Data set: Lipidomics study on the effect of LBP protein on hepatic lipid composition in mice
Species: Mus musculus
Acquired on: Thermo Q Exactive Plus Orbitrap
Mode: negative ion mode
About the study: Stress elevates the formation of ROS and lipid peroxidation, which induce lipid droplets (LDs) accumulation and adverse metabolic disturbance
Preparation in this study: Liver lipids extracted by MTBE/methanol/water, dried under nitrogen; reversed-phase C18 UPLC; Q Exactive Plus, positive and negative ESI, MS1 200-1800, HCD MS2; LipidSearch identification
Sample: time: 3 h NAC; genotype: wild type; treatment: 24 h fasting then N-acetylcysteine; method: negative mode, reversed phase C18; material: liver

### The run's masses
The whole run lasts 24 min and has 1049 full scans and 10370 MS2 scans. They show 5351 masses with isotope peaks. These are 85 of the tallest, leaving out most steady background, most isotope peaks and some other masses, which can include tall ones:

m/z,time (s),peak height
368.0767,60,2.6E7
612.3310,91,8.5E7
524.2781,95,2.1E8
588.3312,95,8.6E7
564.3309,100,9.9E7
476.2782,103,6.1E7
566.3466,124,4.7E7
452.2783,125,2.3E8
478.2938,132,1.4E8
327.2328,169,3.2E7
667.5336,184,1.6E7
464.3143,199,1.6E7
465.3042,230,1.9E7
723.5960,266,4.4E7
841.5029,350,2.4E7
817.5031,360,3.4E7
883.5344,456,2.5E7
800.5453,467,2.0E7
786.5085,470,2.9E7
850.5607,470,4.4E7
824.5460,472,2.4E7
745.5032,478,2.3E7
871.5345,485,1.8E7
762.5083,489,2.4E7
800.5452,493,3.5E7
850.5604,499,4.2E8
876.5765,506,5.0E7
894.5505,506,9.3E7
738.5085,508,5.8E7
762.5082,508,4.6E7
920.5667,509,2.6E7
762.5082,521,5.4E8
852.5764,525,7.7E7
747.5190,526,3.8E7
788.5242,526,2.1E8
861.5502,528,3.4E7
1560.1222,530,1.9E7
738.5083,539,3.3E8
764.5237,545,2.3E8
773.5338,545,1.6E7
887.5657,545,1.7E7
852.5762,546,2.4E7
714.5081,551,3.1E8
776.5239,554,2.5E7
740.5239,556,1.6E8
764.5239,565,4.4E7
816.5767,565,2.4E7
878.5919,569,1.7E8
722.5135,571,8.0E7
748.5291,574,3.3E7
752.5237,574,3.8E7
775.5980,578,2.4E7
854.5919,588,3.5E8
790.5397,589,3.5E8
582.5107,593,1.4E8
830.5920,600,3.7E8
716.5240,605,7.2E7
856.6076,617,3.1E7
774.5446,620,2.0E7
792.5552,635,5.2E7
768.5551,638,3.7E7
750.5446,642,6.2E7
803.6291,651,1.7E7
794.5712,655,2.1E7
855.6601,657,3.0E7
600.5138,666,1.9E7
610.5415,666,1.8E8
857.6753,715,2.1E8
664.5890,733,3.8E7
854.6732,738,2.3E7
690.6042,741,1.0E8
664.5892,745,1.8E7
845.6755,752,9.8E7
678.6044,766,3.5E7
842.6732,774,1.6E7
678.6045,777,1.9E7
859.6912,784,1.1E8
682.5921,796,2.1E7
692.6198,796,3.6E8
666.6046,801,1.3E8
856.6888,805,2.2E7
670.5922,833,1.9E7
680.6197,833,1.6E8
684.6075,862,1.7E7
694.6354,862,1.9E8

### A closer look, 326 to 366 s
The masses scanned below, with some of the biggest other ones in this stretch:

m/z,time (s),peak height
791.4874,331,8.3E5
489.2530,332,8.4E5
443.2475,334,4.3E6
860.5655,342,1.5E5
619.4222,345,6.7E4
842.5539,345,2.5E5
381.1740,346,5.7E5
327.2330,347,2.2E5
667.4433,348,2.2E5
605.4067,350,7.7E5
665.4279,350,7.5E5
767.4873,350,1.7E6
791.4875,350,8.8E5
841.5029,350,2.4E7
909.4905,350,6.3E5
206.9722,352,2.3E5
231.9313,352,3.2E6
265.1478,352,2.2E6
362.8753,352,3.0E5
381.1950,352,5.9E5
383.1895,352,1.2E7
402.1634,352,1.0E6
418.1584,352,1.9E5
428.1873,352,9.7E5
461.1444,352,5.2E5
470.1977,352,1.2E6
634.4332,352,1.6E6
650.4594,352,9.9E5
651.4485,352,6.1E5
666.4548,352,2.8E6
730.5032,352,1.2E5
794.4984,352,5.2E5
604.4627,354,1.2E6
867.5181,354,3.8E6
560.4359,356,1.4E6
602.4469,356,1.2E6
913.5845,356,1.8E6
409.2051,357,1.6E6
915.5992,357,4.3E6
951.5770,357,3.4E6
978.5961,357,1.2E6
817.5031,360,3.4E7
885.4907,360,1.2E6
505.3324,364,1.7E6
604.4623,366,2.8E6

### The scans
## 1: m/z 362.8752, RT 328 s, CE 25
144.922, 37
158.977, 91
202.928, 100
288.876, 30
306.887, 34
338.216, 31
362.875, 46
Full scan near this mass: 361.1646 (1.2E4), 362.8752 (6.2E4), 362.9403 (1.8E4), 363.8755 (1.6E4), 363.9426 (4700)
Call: Likely inorganic or metal-containing ion. (p = 0.80)

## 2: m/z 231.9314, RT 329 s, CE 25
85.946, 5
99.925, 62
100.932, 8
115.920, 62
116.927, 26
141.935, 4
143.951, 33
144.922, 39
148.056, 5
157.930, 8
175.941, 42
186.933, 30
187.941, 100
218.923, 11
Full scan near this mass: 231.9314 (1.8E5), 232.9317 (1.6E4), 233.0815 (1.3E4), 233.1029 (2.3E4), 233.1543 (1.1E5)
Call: Likely inorganic or metal-containing ion. (p = 0.80)

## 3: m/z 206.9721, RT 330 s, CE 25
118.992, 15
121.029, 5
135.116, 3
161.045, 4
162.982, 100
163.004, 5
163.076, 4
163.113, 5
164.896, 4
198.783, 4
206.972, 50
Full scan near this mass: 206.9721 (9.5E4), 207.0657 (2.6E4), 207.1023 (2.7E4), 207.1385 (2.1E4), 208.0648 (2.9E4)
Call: Likely inorganic or metal-containing ion. A better scan would help confirm this. (p = 0.78)

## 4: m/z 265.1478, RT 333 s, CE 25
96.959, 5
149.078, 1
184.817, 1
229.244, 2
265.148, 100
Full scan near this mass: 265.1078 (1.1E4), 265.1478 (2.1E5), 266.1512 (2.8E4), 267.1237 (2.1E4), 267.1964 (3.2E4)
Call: Best ion formula, uncertain: C12H25O4S-.

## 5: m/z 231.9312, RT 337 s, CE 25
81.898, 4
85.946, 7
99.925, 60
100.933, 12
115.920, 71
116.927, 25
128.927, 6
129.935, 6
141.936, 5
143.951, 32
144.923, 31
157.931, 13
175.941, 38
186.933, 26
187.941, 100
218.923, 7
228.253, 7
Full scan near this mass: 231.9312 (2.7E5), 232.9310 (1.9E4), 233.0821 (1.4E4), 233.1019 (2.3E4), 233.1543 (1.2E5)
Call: Likely inorganic or metal-containing ion. (p = 0.80)

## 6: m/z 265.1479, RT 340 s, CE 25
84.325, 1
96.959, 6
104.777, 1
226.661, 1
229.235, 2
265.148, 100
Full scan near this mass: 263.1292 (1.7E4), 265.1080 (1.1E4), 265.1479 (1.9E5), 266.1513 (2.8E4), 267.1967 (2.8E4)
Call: Best ion formula, uncertain: C12H25O4S-. A better scan would help confirm this.

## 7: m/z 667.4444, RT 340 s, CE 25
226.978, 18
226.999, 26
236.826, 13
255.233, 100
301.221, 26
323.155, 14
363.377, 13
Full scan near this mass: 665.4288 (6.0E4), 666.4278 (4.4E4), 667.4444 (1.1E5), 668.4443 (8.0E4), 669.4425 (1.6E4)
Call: Best ion formula, uncertain: C37H63O10-. A better scan would help confirm this.

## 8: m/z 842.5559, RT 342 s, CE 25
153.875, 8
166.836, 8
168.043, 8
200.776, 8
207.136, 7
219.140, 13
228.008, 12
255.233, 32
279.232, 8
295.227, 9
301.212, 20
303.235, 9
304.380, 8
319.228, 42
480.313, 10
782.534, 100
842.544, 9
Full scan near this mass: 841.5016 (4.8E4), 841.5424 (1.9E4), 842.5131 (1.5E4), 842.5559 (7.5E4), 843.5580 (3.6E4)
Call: [M+HCOO]- of PC 36:4;O, C44H80NO9P. (p = 0.91).
Peaks: 782.534 = C43H77NO9P- loss of C2H4O2; 319.228 = C20H31O3-; 279.232 = C18H31O2-; 255.233 = C16H31O2-; 219.140 = C14H19O2-; 168.043 = C4H11NO4P-

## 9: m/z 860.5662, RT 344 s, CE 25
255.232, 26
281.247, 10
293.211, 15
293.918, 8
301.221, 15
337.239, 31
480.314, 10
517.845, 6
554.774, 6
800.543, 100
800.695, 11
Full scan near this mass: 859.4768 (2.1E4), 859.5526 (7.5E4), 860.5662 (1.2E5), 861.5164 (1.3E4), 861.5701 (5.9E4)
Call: Likely formula C44H82NO10P ([M+HCOO]-, ion C45H83NO12P-). (p = 0.93). Class: Glycerophospholipids.
Peaks: 800.543 = C43H79NO10P- loss of C2H4O2; 337.239 = C20H33O4-; 293.211 = C18H29O3-

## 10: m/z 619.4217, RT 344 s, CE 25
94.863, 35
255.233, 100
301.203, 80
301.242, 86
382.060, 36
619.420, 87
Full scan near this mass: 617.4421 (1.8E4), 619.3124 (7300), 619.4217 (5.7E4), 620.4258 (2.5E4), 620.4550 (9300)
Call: Best ion formula, uncertain: C36H59O8-.

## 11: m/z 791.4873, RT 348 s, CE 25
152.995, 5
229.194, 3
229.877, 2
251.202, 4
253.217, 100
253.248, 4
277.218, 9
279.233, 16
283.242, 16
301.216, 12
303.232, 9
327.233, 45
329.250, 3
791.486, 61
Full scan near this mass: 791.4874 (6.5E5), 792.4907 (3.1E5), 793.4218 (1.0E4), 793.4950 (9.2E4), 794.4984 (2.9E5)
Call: Fragments are those of a phosphatidylglycerol (or its isomer BMP). Mass fits PG 16:1_22:6, C44H73O10P, as [M-H]-.
Peaks: 791.486 = precursor; 327.233 = C22H31O2-; 303.232 = C20H31O2-; 301.216 = C20H29O2-; 279.233 = C18H31O2-; 277.218 = C18H29O2-; 253.217 = C16H29O2-; 152.995 = C3H6O5P-

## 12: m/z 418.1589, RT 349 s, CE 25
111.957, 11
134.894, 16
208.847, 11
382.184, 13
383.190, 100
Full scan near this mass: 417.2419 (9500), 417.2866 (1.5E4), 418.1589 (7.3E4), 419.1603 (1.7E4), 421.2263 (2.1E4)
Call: Formula candidates: C26H25ClNO2-, score 0.13. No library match.

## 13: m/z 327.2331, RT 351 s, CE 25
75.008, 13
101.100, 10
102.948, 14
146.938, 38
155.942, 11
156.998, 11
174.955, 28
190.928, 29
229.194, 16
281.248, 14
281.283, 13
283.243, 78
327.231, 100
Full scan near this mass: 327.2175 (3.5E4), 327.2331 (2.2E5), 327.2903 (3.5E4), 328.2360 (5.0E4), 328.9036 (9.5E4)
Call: Composition C22H31O2-; not identified further. A better scan would help confirm this.

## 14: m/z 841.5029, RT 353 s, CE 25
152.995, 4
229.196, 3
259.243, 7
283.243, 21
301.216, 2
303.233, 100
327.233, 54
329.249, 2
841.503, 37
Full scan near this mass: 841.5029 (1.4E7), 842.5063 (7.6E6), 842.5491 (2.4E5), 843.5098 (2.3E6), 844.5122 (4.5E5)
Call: Fragments are those of a phosphatidylglycerol (or its isomer BMP). Mass fits PG 20:4_22:6, C48H75O10P, as [M-H]-.
Peaks: 841.503 = precursor; 327.233 = C22H31O2-; 303.233 = C20H31O2-; 283.243 = C21H31-; 259.243 = C19H31-

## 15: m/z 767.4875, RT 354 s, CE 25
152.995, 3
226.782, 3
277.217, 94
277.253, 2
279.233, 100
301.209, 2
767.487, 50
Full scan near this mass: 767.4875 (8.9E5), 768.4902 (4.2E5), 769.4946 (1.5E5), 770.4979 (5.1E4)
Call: PG 18:2_18:3, C42H73O10P, [M-H]-; phosphatidylglycerol (or its isomer BMP) by its class-specific fragments. Chain lengths come from the fragments; sn-positions and double-bond positions are open.
Peaks: 767.487 = precursor; 279.233 = C18H31O2-; 277.217 = C18H29O2-

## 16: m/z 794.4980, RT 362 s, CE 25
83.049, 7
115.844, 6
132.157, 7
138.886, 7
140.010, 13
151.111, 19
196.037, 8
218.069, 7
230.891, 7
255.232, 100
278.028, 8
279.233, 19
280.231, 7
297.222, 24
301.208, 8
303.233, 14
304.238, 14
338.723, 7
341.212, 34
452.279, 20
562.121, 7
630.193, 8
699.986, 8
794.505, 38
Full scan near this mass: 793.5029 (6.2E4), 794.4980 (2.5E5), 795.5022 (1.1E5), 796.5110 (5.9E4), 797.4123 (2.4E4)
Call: [M-H]- of PE 38:6;O2, C43H74NO10P. (p = 0.91).
Peaks: 794.505 = precursor; 341.212 = C22H29O3-; 303.233 = C20H31O2-; 297.222 = C21H29O-; 279.233 = C18H31O2-; 278.028 = C5H13NO10P-; 255.232 = C16H31O2-; 196.037 = C5H11NO5P-; 140.010 = C6H4O4-•

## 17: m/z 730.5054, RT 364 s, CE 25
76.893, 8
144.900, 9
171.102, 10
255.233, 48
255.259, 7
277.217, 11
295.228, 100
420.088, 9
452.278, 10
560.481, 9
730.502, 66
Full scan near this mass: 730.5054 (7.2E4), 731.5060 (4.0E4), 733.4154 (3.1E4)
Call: [M-H]- of PE 34:2;O, C39H74NO9P. (p = 0.97).
Peaks: 730.502 = precursor; 560.481 = C32H67NO4P-; 452.278 = C21H43NO7P-; 295.228 = C18H31O3-; 277.217 = C18H29O2-; 255.233 = C16H31O2-; 171.102 = C9H15O3-

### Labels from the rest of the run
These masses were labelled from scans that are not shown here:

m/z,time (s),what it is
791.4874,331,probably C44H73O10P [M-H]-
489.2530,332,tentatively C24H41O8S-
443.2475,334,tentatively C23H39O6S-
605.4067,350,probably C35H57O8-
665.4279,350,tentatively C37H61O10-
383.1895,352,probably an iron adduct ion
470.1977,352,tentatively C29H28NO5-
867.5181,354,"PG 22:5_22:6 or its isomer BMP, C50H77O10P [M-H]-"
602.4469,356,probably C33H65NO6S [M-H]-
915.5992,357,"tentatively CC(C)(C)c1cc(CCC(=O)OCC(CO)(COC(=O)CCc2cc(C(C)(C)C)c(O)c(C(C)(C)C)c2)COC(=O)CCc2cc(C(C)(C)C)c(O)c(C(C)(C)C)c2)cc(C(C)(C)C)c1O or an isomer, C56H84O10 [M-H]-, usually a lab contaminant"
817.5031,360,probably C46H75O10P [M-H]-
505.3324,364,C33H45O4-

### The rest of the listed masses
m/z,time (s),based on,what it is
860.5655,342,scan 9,probably C44H82NO10P [M+HCOO]-
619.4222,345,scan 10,tentatively C36H59O8-
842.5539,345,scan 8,"PC 36:4;O, C44H80NO9P [M+HCOO]-"
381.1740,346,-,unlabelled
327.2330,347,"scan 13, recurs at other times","probably C22H31O2- (perhaps background, or a peak's tail)"
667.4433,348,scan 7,tentatively C37H63O10-
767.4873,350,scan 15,"PG 18:2_18:3 or its isomer BMP, C42H73O10P [M-H]-"
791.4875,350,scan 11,"PG 16:1_22:6 or its isomer BMP, C44H73O10P [M-H]-"
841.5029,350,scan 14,"PG 20:4_22:6 or its isomer BMP, C48H75O10P [M-H]-"
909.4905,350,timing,probably [M-H+HCOONa]- of the molecule that gives 841.5029 (PG 20:4_22:6 or its isomer BMP)
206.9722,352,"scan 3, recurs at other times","probably an inorganic or metal-containing ion (perhaps background, or a peak's tail)"
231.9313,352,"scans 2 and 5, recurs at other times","probably an inorganic or metal-containing ion (perhaps background, or a peak's tail)"
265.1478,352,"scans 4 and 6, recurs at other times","tentatively C12H25O4S- (perhaps background, or a peak's tail)"
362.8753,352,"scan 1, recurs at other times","probably an inorganic or metal-containing ion (perhaps background, or a peak's tail)"
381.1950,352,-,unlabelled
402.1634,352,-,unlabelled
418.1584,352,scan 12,unlabelled
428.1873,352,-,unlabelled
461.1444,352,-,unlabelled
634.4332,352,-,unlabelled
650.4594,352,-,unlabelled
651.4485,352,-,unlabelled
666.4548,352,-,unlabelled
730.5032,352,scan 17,"PE 34:2;O, C39H74NO9P [M-H]-"
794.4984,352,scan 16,"PE 38:6;O2, C43H74NO10P [M-H]-"
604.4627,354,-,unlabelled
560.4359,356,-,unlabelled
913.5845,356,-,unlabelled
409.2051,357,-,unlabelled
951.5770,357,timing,"probably [M+Cl]- of the molecule that gives 915.5992 (C56H84O10), usually a lab contaminant"
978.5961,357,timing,"probably [M+NO3]- of the molecule that gives 915.5992 (C56H84O10), usually a lab contaminant"
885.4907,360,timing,probably [M-H+HCOONa]- of the molecule that gives 817.5031 (C46H75O10P)
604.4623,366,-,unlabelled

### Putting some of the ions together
- At 350 s, 2 masses probably come from one molecule, PG 20:4_22:6 or its isomer BMP (C48H75O10P): 841.5029 [M-H]- and 909.4905 [M-H+HCOONa]-.
- At 357 s, 3 masses probably come from one molecule, tentatively CC(C)(C)c1cc(CCC(=O)OCC(CO)(COC(=O)CCc2cc(C(C)(C)C)c(O)c(C(C)(C)C)c2)COC(=O)CCc2cc(C(C)(C)C)c(O)c(C(C)(C)C)c2)cc(C(C)(C)C)c1O or an isomer (C56H84O10), usually a lab contaminant: 915.5992 [M-H]-, 951.5770 [M+Cl]- and 978.5961 [M+NO3]-.
- At 360 s, 2 masses probably come from one molecule, C46H75O10P: 817.5031 [M-H]- and 885.4907 [M-H+HCOONa]-.